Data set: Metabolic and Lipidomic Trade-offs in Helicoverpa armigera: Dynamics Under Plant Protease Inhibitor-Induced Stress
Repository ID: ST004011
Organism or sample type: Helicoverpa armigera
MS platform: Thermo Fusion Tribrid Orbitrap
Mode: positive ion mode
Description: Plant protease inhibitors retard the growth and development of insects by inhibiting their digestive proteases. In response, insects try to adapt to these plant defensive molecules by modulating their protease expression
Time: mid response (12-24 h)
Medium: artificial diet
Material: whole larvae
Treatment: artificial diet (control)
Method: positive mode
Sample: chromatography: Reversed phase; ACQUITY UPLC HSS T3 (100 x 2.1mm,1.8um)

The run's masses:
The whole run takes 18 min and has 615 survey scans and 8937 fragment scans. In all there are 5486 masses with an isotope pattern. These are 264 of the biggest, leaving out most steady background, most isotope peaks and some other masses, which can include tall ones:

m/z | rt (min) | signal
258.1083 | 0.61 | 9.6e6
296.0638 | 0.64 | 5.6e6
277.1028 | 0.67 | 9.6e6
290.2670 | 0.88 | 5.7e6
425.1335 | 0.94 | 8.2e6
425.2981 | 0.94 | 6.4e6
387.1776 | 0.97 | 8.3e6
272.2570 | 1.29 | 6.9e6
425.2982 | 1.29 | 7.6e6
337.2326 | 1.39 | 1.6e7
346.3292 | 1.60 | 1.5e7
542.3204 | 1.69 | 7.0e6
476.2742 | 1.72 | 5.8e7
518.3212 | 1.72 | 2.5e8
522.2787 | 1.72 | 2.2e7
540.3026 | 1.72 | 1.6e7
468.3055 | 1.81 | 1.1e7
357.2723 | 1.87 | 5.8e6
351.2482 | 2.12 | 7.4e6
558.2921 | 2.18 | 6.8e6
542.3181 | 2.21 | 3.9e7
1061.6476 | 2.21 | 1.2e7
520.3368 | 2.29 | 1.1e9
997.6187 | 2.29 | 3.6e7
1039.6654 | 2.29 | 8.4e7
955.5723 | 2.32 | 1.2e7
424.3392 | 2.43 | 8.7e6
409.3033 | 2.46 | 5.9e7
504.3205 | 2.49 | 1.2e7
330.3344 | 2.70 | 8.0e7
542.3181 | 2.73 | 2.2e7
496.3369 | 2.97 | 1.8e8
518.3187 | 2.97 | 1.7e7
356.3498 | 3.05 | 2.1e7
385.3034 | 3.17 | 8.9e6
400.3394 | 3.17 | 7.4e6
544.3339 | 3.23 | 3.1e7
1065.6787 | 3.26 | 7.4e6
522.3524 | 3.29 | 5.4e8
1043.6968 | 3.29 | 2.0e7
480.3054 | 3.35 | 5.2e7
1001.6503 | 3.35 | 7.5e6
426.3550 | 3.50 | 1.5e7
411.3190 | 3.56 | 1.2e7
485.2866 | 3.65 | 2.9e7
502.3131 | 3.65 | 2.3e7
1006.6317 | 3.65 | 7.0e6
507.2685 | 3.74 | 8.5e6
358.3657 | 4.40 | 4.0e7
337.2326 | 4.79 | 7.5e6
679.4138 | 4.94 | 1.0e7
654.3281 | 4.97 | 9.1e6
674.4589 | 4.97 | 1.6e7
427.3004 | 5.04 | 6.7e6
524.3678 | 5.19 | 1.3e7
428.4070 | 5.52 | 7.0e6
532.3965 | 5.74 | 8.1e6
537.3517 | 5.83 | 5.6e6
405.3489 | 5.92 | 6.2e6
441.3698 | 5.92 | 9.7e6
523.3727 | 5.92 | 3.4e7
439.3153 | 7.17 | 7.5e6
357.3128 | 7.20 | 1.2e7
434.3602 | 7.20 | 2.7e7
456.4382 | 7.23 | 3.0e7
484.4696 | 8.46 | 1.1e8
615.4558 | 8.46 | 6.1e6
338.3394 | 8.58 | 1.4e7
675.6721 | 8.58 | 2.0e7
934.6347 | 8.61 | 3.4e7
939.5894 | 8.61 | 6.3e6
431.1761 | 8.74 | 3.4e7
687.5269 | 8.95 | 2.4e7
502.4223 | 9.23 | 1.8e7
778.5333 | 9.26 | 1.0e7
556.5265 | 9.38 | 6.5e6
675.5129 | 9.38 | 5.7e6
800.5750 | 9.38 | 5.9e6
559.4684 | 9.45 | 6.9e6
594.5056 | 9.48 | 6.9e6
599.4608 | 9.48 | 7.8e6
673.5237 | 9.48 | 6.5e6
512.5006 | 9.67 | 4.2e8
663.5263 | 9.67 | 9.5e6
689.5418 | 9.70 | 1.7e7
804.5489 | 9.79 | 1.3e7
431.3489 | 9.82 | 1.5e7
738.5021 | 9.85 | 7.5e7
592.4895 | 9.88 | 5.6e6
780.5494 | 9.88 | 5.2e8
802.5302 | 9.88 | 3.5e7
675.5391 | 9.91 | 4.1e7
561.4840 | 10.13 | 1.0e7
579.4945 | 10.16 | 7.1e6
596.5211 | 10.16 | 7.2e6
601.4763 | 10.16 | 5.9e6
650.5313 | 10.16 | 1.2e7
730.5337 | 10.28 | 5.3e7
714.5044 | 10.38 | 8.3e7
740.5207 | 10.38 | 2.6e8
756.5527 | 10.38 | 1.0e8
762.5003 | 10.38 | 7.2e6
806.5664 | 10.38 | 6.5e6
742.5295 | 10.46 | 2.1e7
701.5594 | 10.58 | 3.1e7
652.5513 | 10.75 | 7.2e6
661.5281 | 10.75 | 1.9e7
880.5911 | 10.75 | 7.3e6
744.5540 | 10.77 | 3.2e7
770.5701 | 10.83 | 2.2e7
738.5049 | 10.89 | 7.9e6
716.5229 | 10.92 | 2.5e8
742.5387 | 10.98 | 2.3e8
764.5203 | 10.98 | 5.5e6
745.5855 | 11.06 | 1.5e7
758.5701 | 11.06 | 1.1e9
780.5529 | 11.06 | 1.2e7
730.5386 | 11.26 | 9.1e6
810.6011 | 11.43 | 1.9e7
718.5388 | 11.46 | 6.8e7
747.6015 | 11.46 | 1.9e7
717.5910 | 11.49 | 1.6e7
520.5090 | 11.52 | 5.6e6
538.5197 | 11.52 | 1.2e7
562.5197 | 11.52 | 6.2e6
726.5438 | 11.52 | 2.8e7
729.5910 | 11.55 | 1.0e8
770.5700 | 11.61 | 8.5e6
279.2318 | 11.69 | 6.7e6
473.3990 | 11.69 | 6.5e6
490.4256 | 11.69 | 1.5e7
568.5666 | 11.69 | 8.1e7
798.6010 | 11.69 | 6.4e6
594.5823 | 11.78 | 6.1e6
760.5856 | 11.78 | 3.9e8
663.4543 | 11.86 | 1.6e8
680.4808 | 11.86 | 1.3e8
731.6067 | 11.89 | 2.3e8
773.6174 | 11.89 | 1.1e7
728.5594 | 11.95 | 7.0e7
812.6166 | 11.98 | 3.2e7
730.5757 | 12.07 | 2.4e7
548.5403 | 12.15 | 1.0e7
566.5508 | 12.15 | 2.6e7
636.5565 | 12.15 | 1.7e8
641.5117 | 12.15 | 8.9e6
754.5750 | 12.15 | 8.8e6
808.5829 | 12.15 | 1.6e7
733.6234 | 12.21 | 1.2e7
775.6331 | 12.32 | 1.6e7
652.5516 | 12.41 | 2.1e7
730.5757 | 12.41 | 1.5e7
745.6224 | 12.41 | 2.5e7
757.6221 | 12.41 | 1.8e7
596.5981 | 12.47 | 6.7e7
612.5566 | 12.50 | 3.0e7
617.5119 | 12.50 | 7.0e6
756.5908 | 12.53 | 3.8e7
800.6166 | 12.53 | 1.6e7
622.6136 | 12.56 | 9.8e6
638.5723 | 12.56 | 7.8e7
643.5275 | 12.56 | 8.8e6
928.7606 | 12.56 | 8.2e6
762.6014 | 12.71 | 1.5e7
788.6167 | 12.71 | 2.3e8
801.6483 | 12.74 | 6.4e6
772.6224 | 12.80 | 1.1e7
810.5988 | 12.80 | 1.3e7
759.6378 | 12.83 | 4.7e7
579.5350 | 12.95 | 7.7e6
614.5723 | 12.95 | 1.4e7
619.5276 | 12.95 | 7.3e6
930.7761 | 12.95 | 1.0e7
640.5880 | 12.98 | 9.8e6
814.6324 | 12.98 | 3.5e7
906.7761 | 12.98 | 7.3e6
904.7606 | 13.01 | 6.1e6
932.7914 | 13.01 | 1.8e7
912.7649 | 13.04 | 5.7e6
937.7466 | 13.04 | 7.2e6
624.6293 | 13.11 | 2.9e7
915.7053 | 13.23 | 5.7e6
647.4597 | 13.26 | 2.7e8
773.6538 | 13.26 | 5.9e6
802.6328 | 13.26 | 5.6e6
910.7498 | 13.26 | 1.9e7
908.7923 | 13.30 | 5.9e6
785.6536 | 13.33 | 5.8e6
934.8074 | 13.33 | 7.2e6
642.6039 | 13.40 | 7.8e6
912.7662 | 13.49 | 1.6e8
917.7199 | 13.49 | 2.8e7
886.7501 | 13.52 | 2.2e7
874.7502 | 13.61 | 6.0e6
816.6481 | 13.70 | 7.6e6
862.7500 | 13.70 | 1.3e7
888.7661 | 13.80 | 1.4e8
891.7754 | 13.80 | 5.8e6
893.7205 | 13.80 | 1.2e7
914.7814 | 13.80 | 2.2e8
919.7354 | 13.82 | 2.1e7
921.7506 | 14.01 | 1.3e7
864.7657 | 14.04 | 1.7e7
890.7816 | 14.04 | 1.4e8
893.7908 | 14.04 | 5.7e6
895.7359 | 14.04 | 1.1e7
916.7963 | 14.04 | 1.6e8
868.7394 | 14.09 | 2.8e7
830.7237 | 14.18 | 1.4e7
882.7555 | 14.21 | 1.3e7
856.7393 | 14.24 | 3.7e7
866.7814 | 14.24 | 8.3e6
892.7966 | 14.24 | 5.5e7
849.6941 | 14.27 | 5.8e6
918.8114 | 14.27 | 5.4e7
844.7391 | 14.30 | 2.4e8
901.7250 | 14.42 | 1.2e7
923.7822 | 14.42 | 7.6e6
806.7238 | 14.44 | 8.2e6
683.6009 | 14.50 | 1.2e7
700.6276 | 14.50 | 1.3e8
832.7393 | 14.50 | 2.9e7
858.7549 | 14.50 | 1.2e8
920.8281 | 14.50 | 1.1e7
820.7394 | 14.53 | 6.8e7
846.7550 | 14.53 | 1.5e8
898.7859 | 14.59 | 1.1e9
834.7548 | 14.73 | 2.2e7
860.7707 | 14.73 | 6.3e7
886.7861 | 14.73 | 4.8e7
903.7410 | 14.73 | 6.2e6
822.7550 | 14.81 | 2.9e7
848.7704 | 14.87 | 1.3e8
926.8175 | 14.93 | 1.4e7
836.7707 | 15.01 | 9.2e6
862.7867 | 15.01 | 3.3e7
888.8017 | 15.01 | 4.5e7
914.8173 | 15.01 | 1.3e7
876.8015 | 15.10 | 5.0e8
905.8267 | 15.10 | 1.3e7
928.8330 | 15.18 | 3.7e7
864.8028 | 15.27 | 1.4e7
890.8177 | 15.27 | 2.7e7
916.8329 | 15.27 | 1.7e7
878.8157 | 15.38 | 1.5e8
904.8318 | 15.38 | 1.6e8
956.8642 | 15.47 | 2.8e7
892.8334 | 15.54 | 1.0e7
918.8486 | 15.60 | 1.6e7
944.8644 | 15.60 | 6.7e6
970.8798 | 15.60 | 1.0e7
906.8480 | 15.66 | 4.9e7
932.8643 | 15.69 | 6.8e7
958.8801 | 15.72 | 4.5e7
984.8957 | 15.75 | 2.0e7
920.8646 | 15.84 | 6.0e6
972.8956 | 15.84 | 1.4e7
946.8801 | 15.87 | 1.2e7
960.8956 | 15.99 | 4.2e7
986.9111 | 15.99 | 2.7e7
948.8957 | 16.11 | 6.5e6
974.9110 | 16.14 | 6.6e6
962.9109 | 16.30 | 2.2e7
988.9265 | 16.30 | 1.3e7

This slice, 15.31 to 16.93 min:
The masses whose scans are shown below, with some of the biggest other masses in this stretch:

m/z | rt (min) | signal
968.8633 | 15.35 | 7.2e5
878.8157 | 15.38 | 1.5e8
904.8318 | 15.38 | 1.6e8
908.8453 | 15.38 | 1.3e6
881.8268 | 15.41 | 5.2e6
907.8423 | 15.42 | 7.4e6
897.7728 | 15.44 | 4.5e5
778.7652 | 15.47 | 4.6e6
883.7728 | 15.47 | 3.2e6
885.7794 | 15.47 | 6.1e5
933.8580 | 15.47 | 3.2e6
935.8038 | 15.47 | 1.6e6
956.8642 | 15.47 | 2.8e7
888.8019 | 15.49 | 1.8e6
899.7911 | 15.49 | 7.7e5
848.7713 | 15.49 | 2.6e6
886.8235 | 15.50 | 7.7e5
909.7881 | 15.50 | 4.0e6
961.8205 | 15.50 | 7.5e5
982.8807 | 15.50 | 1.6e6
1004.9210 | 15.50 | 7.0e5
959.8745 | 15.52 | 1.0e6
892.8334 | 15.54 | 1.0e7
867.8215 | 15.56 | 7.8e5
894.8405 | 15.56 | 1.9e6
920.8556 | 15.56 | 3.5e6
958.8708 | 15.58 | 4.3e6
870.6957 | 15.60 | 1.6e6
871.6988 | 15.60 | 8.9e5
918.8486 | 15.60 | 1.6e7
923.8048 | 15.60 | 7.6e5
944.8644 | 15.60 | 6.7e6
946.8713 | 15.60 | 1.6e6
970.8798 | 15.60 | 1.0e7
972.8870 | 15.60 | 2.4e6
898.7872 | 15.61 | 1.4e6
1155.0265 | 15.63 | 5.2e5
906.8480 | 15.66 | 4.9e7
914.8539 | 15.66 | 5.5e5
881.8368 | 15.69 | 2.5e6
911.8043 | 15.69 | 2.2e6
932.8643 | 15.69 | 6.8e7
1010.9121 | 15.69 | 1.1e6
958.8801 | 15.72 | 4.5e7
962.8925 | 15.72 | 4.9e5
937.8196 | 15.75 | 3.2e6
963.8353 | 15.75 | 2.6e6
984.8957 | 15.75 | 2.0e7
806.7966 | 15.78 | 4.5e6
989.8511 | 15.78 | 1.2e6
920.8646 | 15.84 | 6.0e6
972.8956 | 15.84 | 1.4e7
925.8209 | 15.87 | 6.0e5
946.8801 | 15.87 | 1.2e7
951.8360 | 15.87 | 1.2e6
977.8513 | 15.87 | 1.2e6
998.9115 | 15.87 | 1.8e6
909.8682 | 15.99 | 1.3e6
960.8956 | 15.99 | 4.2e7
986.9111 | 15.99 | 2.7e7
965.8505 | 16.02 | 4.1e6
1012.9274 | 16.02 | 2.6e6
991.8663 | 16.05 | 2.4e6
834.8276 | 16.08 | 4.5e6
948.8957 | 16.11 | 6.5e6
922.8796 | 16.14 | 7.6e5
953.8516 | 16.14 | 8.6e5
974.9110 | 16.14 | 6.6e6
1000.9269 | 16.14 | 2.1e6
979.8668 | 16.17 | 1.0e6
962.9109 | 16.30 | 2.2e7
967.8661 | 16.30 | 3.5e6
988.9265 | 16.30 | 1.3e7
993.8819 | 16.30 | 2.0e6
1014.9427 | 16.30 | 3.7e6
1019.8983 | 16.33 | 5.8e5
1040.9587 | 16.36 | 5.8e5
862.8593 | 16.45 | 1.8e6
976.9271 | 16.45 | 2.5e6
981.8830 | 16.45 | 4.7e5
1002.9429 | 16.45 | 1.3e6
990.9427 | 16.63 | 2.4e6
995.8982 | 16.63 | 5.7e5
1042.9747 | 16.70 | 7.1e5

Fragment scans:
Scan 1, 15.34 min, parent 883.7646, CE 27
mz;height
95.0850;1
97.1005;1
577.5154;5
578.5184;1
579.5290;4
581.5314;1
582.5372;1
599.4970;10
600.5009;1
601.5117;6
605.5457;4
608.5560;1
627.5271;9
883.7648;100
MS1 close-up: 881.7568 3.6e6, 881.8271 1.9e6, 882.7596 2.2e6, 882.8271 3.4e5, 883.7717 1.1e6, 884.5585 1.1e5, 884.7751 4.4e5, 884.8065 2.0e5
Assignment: Ion C55H104NaO6+, likely [M+Na]+ of C55H104O6; structure open. Confidence 0.97. Likely class: Glycerolipids.
Assigned peaks:
  m/z 95.0850 C7H11+
  m/z 97.1005 C7H13+
  m/z 599.4970 C37H68NaO4+
  m/z 627.5271 C39H72NaO4+
  m/z 883.7648 C55H104NaO6+ (precursor)

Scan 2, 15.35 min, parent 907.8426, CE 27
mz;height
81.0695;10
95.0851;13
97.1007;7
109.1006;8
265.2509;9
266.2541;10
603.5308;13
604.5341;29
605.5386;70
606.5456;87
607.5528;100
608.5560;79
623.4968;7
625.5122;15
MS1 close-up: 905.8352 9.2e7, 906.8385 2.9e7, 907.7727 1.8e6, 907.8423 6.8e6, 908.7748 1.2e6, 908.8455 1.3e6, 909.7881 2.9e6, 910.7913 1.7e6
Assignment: The ion is C56H111N2O6+. Another ion of the same compound would help confirm this. Confidence 0.98.
Assigned peaks:
  m/z 81.0695 C6H9+
  m/z 95.0851 C7H11+
  m/z 97.1007 C7H13+
  m/z 109.1006 C8H13+
  m/z 265.2509 C18H33O+
  m/z 603.5308 C34H71N2O6+
  m/z 605.5386 C34H73N2O6+
  m/z 606.5456 C38H72NO4+
  m/z 608.5560 C38H74NO4+
  m/z 625.5122 C36H69N2O6+

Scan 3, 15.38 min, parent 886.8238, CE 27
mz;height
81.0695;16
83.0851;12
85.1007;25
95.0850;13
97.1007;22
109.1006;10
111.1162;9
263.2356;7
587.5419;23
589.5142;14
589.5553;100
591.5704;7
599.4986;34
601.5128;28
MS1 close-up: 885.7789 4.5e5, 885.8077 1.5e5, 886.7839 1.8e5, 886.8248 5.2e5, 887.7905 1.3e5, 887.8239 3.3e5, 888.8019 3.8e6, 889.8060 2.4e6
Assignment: The ion is C57H108NO5+. Confidence 0.98. Likely class: Glycerolipids.
Assigned peaks:
  m/z 81.0695 C6H9+
  m/z 83.0851 C6H11+
  m/z 85.1007 C6H13+
  m/z 95.0850 C7H11+
  m/z 97.1007 C7H13+
  m/z 109.1006 C8H13+
  m/z 111.1162 C8H15+
  m/z 263.2356 C18H31O+
  m/z 589.5142 C38H69O4+
  m/z 589.5553 C39H73O3+
  m/z 591.5704 C39H75O3+
  m/z 601.5128 C39H69O4+

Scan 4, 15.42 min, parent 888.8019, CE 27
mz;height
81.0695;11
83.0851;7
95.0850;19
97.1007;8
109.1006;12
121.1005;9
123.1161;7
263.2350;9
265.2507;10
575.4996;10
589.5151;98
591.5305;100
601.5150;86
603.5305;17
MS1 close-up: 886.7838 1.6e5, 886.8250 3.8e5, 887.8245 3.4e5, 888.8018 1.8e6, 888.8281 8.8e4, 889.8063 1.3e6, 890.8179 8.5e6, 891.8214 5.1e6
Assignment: Level 3: TG 53:3 | C56H102O6 | [M+NH4]+.
Assigned peaks:
  m/z 81.0695 C6H9+
  m/z 83.0851 C6H11+
  m/z 95.0850 C7H11+
  m/z 97.1007 C7H13+
  m/z 109.1006 C8H13+
  m/z 121.1005 C9H13+
  m/z 123.1161 C9H15+
  m/z 263.2350 C18H31O+
  m/z 265.2507 C18H33O+
  m/z 575.4996 C37H67O4+
  m/z 589.5151 C38H69O4+
  m/z 591.5305 C38H71O4+
  m/z 601.5150 C39H69O4+
  m/z 603.5305 C39H71O4+

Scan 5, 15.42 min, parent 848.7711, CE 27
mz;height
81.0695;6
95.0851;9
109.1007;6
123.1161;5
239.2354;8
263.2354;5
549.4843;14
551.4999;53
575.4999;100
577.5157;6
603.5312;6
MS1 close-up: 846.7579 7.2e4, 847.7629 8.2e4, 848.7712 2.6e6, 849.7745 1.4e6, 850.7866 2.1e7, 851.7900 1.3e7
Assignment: Lipid: TG 50:2 (C53H98O6, [M+NH4]+).
Assigned peaks:
  m/z 81.0695 C6H9+
  m/z 95.0851 C7H11+
  m/z 109.1007 C8H13+
  m/z 123.1161 C9H15+
  m/z 239.2354 C16H31O+
  m/z 263.2354 C18H31O+
  m/z 549.4843 C35H65O4+
  m/z 551.4999 C35H67O4+
  m/z 575.4999 C37H67O4+
  m/z 577.5157 C37H69O4+
  m/z 603.5312 C39H71O4+

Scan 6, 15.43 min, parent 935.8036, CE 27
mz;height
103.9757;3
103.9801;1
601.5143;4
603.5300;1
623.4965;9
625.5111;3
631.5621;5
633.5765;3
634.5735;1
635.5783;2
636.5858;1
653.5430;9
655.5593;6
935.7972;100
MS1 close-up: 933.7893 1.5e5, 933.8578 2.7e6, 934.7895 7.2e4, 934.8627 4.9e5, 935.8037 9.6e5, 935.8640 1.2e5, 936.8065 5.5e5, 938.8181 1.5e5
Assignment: Tentative composition C59H108NaO6+.
Assigned peaks:
  m/z 623.4965 C39H68NaO4+
  m/z 935.7972 C59H108NaO6+ (precursor)

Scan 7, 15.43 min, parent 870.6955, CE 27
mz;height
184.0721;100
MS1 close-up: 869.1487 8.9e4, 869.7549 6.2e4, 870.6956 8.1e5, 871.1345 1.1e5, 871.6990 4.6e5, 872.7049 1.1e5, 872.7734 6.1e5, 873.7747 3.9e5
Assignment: Ion C50H97NO8P+, likely [M+H]+ of C50H96NO8P; structure open. Confidence 0.98. Likely class: Glycerophospholipids.
Assigned peaks:
  m/z 184.0721 C5H15NO4P+

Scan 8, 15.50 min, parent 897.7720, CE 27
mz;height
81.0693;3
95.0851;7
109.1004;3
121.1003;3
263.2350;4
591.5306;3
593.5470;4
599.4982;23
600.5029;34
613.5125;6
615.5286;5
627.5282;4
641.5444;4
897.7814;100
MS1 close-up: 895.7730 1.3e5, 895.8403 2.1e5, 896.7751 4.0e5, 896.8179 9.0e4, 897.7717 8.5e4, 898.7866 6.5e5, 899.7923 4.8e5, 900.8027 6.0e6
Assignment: The ion is C57H102NO6+. Confidence 0.98. Likely class: Glycerolipids. The selected precursor is its M+1 isotope peak.

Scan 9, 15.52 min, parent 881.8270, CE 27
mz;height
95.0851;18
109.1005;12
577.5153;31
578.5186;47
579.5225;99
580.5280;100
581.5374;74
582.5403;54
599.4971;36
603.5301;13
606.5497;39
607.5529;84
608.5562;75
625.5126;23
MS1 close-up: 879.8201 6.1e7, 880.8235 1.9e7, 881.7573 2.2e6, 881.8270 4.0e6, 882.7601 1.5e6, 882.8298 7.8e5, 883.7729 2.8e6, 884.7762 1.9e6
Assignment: The ion is C54H109N2O6+. Another ion of the same compound would help confirm this. Confidence 0.98.
Assigned peaks:
  m/z 95.0851 C7H11+
  m/z 109.1005 C8H13+
  m/z 577.5153 C32H69N2O6+
  m/z 580.5280 C36H70NO4+
  m/z 582.5403 C36H72NO4+
  m/z 599.4971 C34H67N2O6+
  m/z 603.5301 C34H71N2O6+
  m/z 608.5562 C38H74NO4+

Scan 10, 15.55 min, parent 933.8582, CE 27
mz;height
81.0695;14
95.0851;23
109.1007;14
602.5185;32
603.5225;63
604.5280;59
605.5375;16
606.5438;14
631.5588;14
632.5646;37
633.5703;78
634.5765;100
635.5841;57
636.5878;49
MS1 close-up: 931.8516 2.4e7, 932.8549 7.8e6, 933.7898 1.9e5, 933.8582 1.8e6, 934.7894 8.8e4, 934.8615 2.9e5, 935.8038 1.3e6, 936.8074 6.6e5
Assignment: The ion is C58H113N2O6+. Another ion of the same compound would help confirm this. Confidence 0.98.
Assigned peaks:
  m/z 81.0695 C6H9+
  m/z 95.0851 C7H11+
  m/z 109.1007 C8H13+
  m/z 603.5225 C38H69NO4+•
  m/z 604.5280 C38H70NO4+
  m/z 605.5375 C38H71NO4+•
  m/z 606.5438 C38H72NO4+
  m/z 633.5703 C36H77N2O6+
  m/z 634.5765 C40H76NO4+
  m/z 636.5878 C40H78NO4+

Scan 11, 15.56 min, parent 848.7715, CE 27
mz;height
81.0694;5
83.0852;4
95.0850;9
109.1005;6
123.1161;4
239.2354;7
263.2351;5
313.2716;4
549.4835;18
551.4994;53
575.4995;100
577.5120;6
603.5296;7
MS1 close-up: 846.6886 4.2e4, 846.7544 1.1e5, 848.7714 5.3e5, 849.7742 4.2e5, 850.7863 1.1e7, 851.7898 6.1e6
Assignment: triacylglycerol; TG 50:2; C53H98O6; [M+NH4]+.
Assigned peaks:
  m/z 81.0694 C6H9+
  m/z 83.0852 C6H11+
  m/z 95.0850 C7H11+
  m/z 109.1005 C8H13+
  m/z 123.1161 C9H15+
  m/z 239.2354 C16H31O+
  m/z 263.2351 C18H31O+
  m/z 313.2716 C19H37O3+
  m/z 549.4835 C35H65O4+
  m/z 551.4994 C35H67O4+
  m/z 575.4995 C37H67O4+
  m/z 577.5120 C37H69O4+
  m/z 603.5296 C39H71O4+

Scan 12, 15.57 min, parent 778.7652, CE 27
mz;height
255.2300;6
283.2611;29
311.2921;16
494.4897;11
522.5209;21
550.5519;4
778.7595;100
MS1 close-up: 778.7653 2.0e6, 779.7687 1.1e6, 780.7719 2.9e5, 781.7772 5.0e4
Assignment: Tentative composition C50H100NO4+. Confidence 0.53.
Assigned peaks:
  m/z 255.2300 C16H31O2+
  m/z 283.2611 C18H35O2+
  m/z 311.2921 C20H39O2+
  m/z 494.4897 C32H64NO2+
  m/z 522.5209 C34H68NO2+
  m/z 550.5519 C36H72NO2+
  m/z 778.7595 C50H100NO4+ (precursor)

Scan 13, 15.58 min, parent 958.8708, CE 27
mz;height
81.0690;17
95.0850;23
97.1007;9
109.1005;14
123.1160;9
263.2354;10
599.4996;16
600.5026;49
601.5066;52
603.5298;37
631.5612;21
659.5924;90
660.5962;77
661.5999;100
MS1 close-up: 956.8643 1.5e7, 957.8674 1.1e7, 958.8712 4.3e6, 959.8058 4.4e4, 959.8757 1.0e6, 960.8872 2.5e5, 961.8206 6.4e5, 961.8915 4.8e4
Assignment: Tentative composition C61H114NO6+. The selected precursor is its M+2 isotope peak. Confidence 0.84.

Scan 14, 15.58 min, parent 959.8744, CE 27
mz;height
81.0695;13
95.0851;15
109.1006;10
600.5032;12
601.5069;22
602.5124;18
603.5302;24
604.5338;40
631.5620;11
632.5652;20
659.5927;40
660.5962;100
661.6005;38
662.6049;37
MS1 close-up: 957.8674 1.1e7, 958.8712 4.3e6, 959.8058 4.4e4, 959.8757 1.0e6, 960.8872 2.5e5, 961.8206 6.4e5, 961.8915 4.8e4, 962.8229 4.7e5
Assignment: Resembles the [M+NH4]+ spectrum of TG 56:3 (m/z 930.8484); the precursor differs by +CH3N. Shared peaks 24, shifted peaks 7. Formula C60H111NO6, [M+NH4]+. The scaffold is a hypothesis.
Assigned peaks:
  m/z 95.0851 C7H11+
  m/z 109.1006 C8H13+
  m/z 602.5124 C38H68NO4+
  m/z 662.6049 C42H80NO4+

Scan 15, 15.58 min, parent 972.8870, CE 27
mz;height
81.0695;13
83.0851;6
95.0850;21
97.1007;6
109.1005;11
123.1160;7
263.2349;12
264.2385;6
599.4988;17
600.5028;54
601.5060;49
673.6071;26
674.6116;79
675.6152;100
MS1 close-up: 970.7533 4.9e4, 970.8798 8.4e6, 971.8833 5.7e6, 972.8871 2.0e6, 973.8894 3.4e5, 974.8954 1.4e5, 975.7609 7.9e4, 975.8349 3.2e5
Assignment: The ion is C62H118NO6+. Confidence 0.92. Likely class: Glycerolipids. A better scan would help confirm this.
Assigned peaks:
  m/z 81.0695 C6H9+
  m/z 83.0851 C6H11+
  m/z 95.0850 C7H11+
  m/z 97.1007 C7H13+
  m/z 109.1005 C8H13+
  m/z 123.1160 C9H15+
  m/z 263.2349 C18H31O+
  m/z 601.5060 C38H67NO4+•
  m/z 673.6071 C44H81O4+
  m/z 675.6152 C43H81NO4+•

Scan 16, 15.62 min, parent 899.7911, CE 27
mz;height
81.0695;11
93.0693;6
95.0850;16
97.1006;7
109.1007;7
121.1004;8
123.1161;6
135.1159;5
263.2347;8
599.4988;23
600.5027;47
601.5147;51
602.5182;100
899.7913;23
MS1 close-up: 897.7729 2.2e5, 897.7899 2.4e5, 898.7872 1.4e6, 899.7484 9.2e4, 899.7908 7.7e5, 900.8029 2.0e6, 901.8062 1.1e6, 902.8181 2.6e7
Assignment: The ion is C57H104NO6+. The selected precursor is its M+1 isotope peak.

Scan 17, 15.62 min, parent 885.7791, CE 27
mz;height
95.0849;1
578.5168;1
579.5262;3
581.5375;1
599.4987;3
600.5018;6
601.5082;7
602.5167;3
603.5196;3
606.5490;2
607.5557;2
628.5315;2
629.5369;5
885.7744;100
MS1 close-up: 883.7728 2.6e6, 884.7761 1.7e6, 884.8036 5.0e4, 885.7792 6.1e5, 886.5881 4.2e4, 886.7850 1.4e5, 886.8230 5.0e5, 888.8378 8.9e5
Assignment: Tentative composition C55H104NaO6+. The selected precursor is its M+2 isotope peak.

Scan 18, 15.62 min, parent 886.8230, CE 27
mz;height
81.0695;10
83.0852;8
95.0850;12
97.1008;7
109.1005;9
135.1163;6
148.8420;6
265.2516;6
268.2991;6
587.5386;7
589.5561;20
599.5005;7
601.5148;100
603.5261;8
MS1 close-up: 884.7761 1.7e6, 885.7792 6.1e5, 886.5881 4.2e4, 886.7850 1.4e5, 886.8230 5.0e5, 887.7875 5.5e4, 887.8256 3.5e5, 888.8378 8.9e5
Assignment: Ion C57H108NO5+, likely [M+NH4]+ of C57H104O5; structure open. Confidence 0.95. Likely class: Glycerolipids.
Assigned peaks:
  m/z 81.0695 C6H9+
  m/z 83.0852 C6H11+
  m/z 95.0850 C7H11+
  m/z 97.1008 C7H13+
  m/z 109.1005 C8H13+
  m/z 135.1163 C10H15+
  m/z 265.2516 C18H33O+
  m/z 268.2991 C18H38N+
  m/z 587.5386 C39H71O3+
  m/z 589.5561 C39H73O3+
  m/z 601.5148 C39H69O4+

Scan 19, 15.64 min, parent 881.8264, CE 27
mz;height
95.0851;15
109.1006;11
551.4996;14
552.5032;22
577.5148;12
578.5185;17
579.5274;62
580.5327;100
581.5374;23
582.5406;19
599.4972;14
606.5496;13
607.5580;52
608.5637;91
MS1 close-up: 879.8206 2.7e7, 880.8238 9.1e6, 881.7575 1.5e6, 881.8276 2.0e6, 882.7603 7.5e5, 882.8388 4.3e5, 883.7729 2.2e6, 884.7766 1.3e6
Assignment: The ion is C54H109N2O6+. Another ion of the same compound would help confirm this.

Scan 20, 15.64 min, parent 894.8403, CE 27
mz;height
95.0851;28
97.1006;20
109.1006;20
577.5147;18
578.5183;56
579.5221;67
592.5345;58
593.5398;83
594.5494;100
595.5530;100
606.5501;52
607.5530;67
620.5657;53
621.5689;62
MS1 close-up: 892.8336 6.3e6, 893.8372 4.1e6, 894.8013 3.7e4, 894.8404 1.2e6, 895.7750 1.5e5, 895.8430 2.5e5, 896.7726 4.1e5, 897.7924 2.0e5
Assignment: The ion is C56H110NO6+. Confidence 0.98. Likely class: Glycerolipids. The selected precursor is its M+2 isotope peak.

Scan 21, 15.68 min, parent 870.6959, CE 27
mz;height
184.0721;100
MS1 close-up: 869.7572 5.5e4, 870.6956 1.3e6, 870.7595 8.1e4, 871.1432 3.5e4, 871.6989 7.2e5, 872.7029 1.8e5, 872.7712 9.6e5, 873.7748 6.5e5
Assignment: Ion C50H97NO8P+, likely [M+H]+ of C50H96NO8P; structure open. Confidence 0.98. Likely class: Glycerophospholipids.
Assigned peaks:
  m/z 184.0721 C5H15NO4P+

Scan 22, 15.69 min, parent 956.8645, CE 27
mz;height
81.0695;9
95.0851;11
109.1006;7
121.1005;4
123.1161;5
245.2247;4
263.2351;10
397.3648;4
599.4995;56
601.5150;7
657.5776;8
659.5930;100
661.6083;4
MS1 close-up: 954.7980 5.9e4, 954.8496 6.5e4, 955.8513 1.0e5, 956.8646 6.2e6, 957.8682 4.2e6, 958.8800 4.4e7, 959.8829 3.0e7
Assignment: Lipid: TG 58:4 (C61H110O6, [M+NH4]+). Only the total of carbons and double bonds is known.
Assigned peaks:
  m/z 81.0695 C6H9+
  m/z 95.0851 C7H11+
  m/z 109.1006 C8H13+
  m/z 121.1005 C9H13+
  m/z 123.1161 C9H15+
  m/z 245.2247 C18H29+
  m/z 263.2351 C18H31O+
  m/z 397.3648 C25H49O3+
  m/z 599.4995 C39H67O4+
  m/z 601.5150 C39H69O4+
  m/z 657.5776 C43H77O4+
  m/z 659.5930 C43H79O4+
  m/z 661.6083 C43H81O4+

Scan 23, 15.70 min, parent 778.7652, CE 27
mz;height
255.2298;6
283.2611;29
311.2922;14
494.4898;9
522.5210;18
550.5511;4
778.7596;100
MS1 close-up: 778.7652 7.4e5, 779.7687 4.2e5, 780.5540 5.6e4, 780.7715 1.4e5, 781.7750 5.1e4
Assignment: Tentative composition C50H100NO4+. Confidence 0.53.
Assigned peaks:
  m/z 255.2298 C16H31O2+
  m/z 283.2611 C18H35O2+
  m/z 311.2922 C20H39O2+
  m/z 494.4898 C32H64NO2+
  m/z 522.5210 C34H68NO2+
  m/z 550.5511 C36H72NO2+
  m/z 778.7596 C50H100NO4+ (precursor)

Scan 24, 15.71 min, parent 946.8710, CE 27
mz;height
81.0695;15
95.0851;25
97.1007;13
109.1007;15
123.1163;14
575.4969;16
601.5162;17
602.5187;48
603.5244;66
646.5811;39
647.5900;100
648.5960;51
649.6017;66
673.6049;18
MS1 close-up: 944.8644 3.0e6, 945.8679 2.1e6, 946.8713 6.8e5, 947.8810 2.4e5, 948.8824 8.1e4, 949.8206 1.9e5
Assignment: The ion is C60H114NO6+. Confidence 0.96. Likely class: Glycerolipids. The selected precursor is its M+2 isotope peak.

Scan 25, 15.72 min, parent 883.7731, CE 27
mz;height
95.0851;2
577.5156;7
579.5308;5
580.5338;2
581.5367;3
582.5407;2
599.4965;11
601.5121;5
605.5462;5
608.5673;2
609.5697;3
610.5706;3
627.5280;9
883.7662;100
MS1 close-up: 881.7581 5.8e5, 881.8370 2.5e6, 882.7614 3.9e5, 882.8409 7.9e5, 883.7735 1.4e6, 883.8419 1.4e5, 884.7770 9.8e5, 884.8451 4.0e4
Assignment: Ion C55H104NaO6+, likely [M+Na]+ of C55H104O6; structure open. Confidence 0.94. Likely class: Glycerolipids.
Assigned peaks:
  m/z 95.0851 C7H11+
  m/z 599.4965 C37H68NaO4+
  m/z 627.5280 C39H72NaO4+
  m/z 883.7662 C55H104NaO6+ (precursor)

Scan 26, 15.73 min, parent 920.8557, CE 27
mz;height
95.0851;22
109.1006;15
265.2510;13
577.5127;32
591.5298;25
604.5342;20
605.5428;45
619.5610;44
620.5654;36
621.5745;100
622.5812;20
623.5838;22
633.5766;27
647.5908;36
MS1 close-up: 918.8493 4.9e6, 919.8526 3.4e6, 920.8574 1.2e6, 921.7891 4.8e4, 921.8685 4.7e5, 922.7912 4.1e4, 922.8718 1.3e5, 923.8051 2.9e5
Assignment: The ion is C58H112NO6+. Confidence 0.97. Likely class: Glycerolipids. The selected precursor is its M+2 isotope peak.

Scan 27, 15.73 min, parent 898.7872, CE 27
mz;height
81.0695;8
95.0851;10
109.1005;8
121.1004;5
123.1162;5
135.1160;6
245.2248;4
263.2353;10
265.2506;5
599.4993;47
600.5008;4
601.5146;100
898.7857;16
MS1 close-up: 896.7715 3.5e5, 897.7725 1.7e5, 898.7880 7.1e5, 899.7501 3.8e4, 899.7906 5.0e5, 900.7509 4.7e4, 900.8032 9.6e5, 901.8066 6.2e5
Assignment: Ion C57H104NO6+, likely [M+NH4]+ of C57H100O6; structure open. Confidence 0.99. Likely class: Glycerolipids.
Assigned peaks:
  m/z 81.0695 C6H9+
  m/z 95.0851 C7H11+
  m/z 109.1005 C8H13+
  m/z 121.1004 C9H13+
  m/z 123.1162 C9H15+
  m/z 135.1160 C10H15+
  m/z 245.2248 C18H29+
  m/z 263.2353 C18H31O+
  m/z 265.2506 C18H33O+
  m/z 599.4993 C39H67O4+
  m/z 601.5146 C39H69O4+
  m/z 898.7857 C57H104NO6+ (precursor)

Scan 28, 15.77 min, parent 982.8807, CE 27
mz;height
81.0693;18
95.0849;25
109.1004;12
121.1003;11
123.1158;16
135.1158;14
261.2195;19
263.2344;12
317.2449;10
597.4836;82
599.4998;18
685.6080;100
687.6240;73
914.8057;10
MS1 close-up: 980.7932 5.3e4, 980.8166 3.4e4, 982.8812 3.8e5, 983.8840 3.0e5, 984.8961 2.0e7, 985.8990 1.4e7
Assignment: Lipid: TG 60:5 (C63H112O6, [M+NH4]+).
Assigned peaks:
  m/z 81.0693 C6H9+
  m/z 95.0849 C7H11+
  m/z 109.1004 C8H13+
  m/z 121.1003 C9H13+
  m/z 123.1158 C9H15+
  m/z 135.1158 C10H15+
  m/z 261.2195 C18H29O+
  m/z 263.2344 C18H31O+
  m/z 317.2449 C21H33O2+
  m/z 597.4836 C39H65O4+
  m/z 599.4998 C39H67O4+
  m/z 685.6080 C45H81O4+
  m/z 687.6240 C45H83O4+

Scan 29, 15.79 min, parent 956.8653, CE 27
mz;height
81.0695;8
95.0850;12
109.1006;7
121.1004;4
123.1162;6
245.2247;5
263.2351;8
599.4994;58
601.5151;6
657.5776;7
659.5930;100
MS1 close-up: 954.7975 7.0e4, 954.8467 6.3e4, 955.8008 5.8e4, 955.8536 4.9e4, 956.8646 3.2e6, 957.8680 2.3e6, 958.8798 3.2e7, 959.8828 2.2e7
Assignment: Lipid: TG 58:4 (C61H110O6, [M+NH4]+).
Assigned peaks:
  m/z 81.0695 C6H9+
  m/z 95.0850 C7H11+
  m/z 109.1006 C8H13+
  m/z 121.1004 C9H13+
  m/z 123.1162 C9H15+
  m/z 245.2247 C18H29+
  m/z 263.2351 C18H31O+
  m/z 599.4994 C39H67O4+
  m/z 601.5151 C39H69O4+
  m/z 657.5776 C43H77O4+
  m/z 659.5930 C43H79O4+

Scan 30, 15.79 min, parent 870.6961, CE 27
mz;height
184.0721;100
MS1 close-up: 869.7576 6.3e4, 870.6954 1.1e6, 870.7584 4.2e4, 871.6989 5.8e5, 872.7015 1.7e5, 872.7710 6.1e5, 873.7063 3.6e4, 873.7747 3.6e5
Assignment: Ion C50H97NO8P+, likely [M+H]+ of C50H96NO8P; structure open. Confidence 0.98. Likely class: Glycerophospholipids.
Assigned peaks:
  m/z 184.0721 C5H15NO4P+

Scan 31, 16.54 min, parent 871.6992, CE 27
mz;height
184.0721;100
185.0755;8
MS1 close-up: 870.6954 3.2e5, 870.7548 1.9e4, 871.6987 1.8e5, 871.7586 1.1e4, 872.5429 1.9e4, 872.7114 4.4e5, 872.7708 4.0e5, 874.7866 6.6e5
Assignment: Lipid PC 42:2 (C50H96NO8P, [M+H]+); chains and positions are not fixed. The selected precursor is its M+1 isotope peak. Confidence 0.91.

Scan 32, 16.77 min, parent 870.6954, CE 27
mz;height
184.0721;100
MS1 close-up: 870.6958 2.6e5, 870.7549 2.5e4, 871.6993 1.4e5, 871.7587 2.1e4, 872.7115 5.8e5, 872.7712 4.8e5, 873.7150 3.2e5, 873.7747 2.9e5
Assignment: Ion C50H97NO8P+, likely [M+H]+ of C50H96NO8P; structure open. Confidence 0.97. Likely class: Glycerophospholipids.
Assigned peaks:
  m/z 184.0721 C5H15NO4P+

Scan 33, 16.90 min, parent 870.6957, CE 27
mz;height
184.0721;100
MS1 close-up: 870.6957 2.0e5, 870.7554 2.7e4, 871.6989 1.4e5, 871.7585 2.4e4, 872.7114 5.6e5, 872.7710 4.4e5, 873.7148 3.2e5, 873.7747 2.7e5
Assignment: Level 3: PC 42:2 | C50H96NO8P | [M+H]+.
Assigned peaks:
  m/z 184.0721 C5H15NO4P+

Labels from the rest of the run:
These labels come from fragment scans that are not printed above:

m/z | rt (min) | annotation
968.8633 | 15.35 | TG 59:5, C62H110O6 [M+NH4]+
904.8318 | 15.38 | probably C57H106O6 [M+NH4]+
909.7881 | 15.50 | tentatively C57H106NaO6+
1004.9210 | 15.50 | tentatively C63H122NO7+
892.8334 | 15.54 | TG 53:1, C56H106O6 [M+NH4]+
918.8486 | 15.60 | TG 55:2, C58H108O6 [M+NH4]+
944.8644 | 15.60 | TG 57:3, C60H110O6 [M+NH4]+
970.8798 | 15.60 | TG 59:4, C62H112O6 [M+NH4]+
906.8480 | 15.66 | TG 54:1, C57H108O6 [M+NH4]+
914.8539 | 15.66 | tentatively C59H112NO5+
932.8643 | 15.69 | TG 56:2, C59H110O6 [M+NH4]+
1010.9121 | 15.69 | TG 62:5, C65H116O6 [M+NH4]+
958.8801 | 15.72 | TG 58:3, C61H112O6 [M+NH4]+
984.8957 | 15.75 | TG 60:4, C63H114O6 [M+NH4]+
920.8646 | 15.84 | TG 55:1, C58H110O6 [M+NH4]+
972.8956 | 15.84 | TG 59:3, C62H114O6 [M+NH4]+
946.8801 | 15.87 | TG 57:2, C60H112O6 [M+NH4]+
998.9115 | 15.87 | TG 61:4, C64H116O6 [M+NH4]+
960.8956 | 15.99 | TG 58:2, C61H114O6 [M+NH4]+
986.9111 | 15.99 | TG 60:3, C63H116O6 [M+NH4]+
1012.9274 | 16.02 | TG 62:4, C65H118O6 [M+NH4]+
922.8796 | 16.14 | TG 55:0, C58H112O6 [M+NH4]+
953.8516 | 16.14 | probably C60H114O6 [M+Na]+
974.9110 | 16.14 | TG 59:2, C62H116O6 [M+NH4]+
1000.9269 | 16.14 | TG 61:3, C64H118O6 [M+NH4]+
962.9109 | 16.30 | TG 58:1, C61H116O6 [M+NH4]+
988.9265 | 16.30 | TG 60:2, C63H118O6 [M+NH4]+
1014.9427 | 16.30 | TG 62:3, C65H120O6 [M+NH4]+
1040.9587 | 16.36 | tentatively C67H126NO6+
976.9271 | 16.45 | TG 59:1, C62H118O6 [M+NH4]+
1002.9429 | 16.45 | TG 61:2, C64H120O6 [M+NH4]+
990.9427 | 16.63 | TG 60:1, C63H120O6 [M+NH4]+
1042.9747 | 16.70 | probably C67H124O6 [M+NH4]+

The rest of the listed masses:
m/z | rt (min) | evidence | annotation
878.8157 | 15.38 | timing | probably [M+NH4]+ of the molecule that gives 883.7728 (C55H104O6)
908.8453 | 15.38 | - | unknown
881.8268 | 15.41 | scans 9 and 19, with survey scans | probably an isotope peak of 878.8157, and not the ion that its scan alone suggests
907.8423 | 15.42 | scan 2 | probably C56H111N2O6+
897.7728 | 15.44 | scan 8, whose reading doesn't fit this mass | unknown
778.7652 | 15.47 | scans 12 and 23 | tentatively C50H100NO4+
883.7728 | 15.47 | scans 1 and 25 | probably C55H104O6 [M+Na]+
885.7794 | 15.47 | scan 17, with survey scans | probably an isotope peak of 883.7728
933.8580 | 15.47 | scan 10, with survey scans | probably an isotope peak of 930.8484, and not the ion that its scan alone suggests
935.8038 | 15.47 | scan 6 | tentatively C59H108NaO6+
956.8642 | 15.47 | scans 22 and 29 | TG 58:4, C61H110O6 [M+NH4]+
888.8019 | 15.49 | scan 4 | TG 53:3, C56H102O6 [M+NH4]+
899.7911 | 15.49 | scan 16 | perhaps an isotope peak of C57H104NO6+
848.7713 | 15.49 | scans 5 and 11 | TG 50:2, C53H98O6 [M+NH4]+
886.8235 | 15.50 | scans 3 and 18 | probably C57H104O5 [M+NH4]+
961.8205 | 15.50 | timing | probably [M+Na]+ of the molecule that gives 956.8642 (TG 58:4)
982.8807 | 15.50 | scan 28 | TG 60:5, C63H112O6 [M+NH4]+
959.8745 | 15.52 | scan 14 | probably C60H111NO6 [M+NH4]+
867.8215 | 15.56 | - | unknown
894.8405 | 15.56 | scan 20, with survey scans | probably an isotope peak of 892.8334
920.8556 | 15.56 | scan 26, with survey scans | probably an isotope peak of 918.8486
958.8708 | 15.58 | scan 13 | perhaps an isotope peak of C61H114NO6+
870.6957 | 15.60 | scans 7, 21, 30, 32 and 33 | PC 42:2, C50H96NO8P [M+H]+
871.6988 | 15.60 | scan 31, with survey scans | probably an isotope peak of 870.6957
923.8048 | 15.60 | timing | probably [M+Na]+ of the molecule that gives 918.8486 (TG 55:2)
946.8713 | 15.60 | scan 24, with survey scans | probably an isotope peak of 944.8644
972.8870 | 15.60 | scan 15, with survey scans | probably an isotope peak of 970.8798, and not the ion that its scan alone suggests
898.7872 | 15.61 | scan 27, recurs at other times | probably C57H100O6 [M+NH4]+ (perhaps background, or a peak's tail)
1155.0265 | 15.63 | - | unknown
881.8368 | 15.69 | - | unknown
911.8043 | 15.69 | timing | probably [M+Na]+ of the molecule that gives 906.8480 (TG 54:1)
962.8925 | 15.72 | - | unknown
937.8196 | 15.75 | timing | probably [M+Na]+ of the molecule that gives 932.8643 (TG 56:2)
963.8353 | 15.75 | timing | probably [M+Na]+ of the molecule that gives 958.8801 (TG 58:3)
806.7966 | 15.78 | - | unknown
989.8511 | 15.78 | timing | probably [M+Na]+ of the molecule that gives 984.8957 (TG 60:4)
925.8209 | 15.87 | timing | probably [M+Na]+ of the molecule that gives 920.8646 (TG 55:1)
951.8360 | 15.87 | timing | probably [M+Na]+ of the molecule that gives 946.8801 (TG 57:2)
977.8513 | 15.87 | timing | probably [M+Na]+ of the molecule that gives 972.8956 (TG 59:3)
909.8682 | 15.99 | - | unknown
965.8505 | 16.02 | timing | probably [M+Na]+ of the molecule that gives 960.8956 (TG 58:2)
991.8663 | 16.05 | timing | probably [M+Na]+ of the molecule that gives 986.9111 (TG 60:3)
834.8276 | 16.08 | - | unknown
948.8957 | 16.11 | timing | probably [M+NH4]+ of the molecule that gives 953.8516 (C60H114O6)
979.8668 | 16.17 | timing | probably [M+Na]+ of the molecule that gives 974.9110 (TG 59:2)
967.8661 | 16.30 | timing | probably [M+Na]+ of the molecule that gives 962.9109 (TG 58:1)
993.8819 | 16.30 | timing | probably [M+Na]+ of the molecule that gives 988.9265 (TG 60:2)
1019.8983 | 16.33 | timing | probably [M+Na]+ of the molecule that gives 1014.9427 (TG 62:3)
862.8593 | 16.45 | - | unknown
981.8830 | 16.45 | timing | probably [M+Na]+ of the molecule that gives 976.9271 (TG 59:1)
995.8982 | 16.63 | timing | probably [M+Na]+ of the molecule that gives 990.9427 (TG 60:1)

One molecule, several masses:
- At 15.47 min, 2 masses probably come from one molecule, TG 58:4 (C61H110O6): 956.8642 [M+NH4]+ and 961.8205 [M+Na]+.
- At 15.47 min, 2 masses probably come from one molecule, C55H104O6: 883.7728 [M+Na]+ and 878.8157 [M+NH4]+.
- At 15.60 min, 2 masses probably come from one molecule, TG 55:2 (C58H108O6): 918.8486 [M+NH4]+ and 923.8048 [M+Na]+.
- At 15.66 min, 2 masses probably come from one molecule, TG 54:1 (C57H108O6): 906.8480 [M+NH4]+ and 911.8043 [M+Na]+.
- At 15.69 min, 2 masses probably come from one molecule, TG 56:2 (C59H110O6): 932.8643 [M+NH4]+ and 937.8196 [M+Na]+.
- At 15.72 min, 2 masses probably come from one molecule, TG 58:3 (C61H112O6): 958.8801 [M+NH4]+ and 963.8353 [M+Na]+.
- At 15.75 min, 2 masses probably come from one molecule, TG 60:4 (C63H114O6): 984.8957 [M+NH4]+ and 989.8511 [M+Na]+.
- At 15.84 min, 2 masses probably come from one molecule, TG 59:3 (C62H114O6): 972.8956 [M+NH4]+ and 977.8513 [M+Na]+.
- At 15.84 min, 2 masses probably come from one molecule, TG 55:1 (C58H110O6): 920.8646 [M+NH4]+ and 925.8209 [M+Na]+.
- At 15.87 min, 2 masses probably come from one molecule, TG 57:2 (C60H112O6): 946.8801 [M+NH4]+ and 951.8360 [M+Na]+.
- At 15.99 min, 2 masses probably come from one molecule, TG 58:2 (C61H114O6): 960.8956 [M+NH4]+ and 965.8505 [M+Na]+.
- At 15.99 min, 2 masses probably come from one molecule, TG 60:3 (C63H116O6): 986.9111 [M+NH4]+ and 991.8663 [M+Na]+.
- At 16.14 min, 2 masses probably come from one molecule, TG 59:2 (C62H116O6): 974.9110 [M+NH4]+ and 979.8668 [M+Na]+.
- At 16.14 min, 2 masses probably come from one molecule, C60H114O6: 953.8516 [M+Na]+ and 948.8957 [M+NH4]+.
- At 16.30 min, 2 masses probably come from one molecule, TG 58:1 (C61H116O6): 962.9109 [M+NH4]+ and 967.8661 [M+Na]+.
- At 16.30 min, 2 masses probably come from one molecule, TG 60:2 (C63H118O6): 988.9265 [M+NH4]+ and 993.8819 [M+Na]+.
- At 16.30 min, 2 masses probably come from one molecule, TG 62:3 (C65H120O6): 1014.9427 [M+NH4]+ and 1019.8983 [M+Na]+.
- At 16.45 min, 2 masses probably come from one molecule, TG 59:1 (C62H118O6): 976.9271 [M+NH4]+ and 981.8830 [M+Na]+.
- At 16.63 min, 2 masses probably come from one molecule, TG 60:1 (C63H120O6): 990.9427 [M+NH4]+ and 995.8982 [M+Na]+.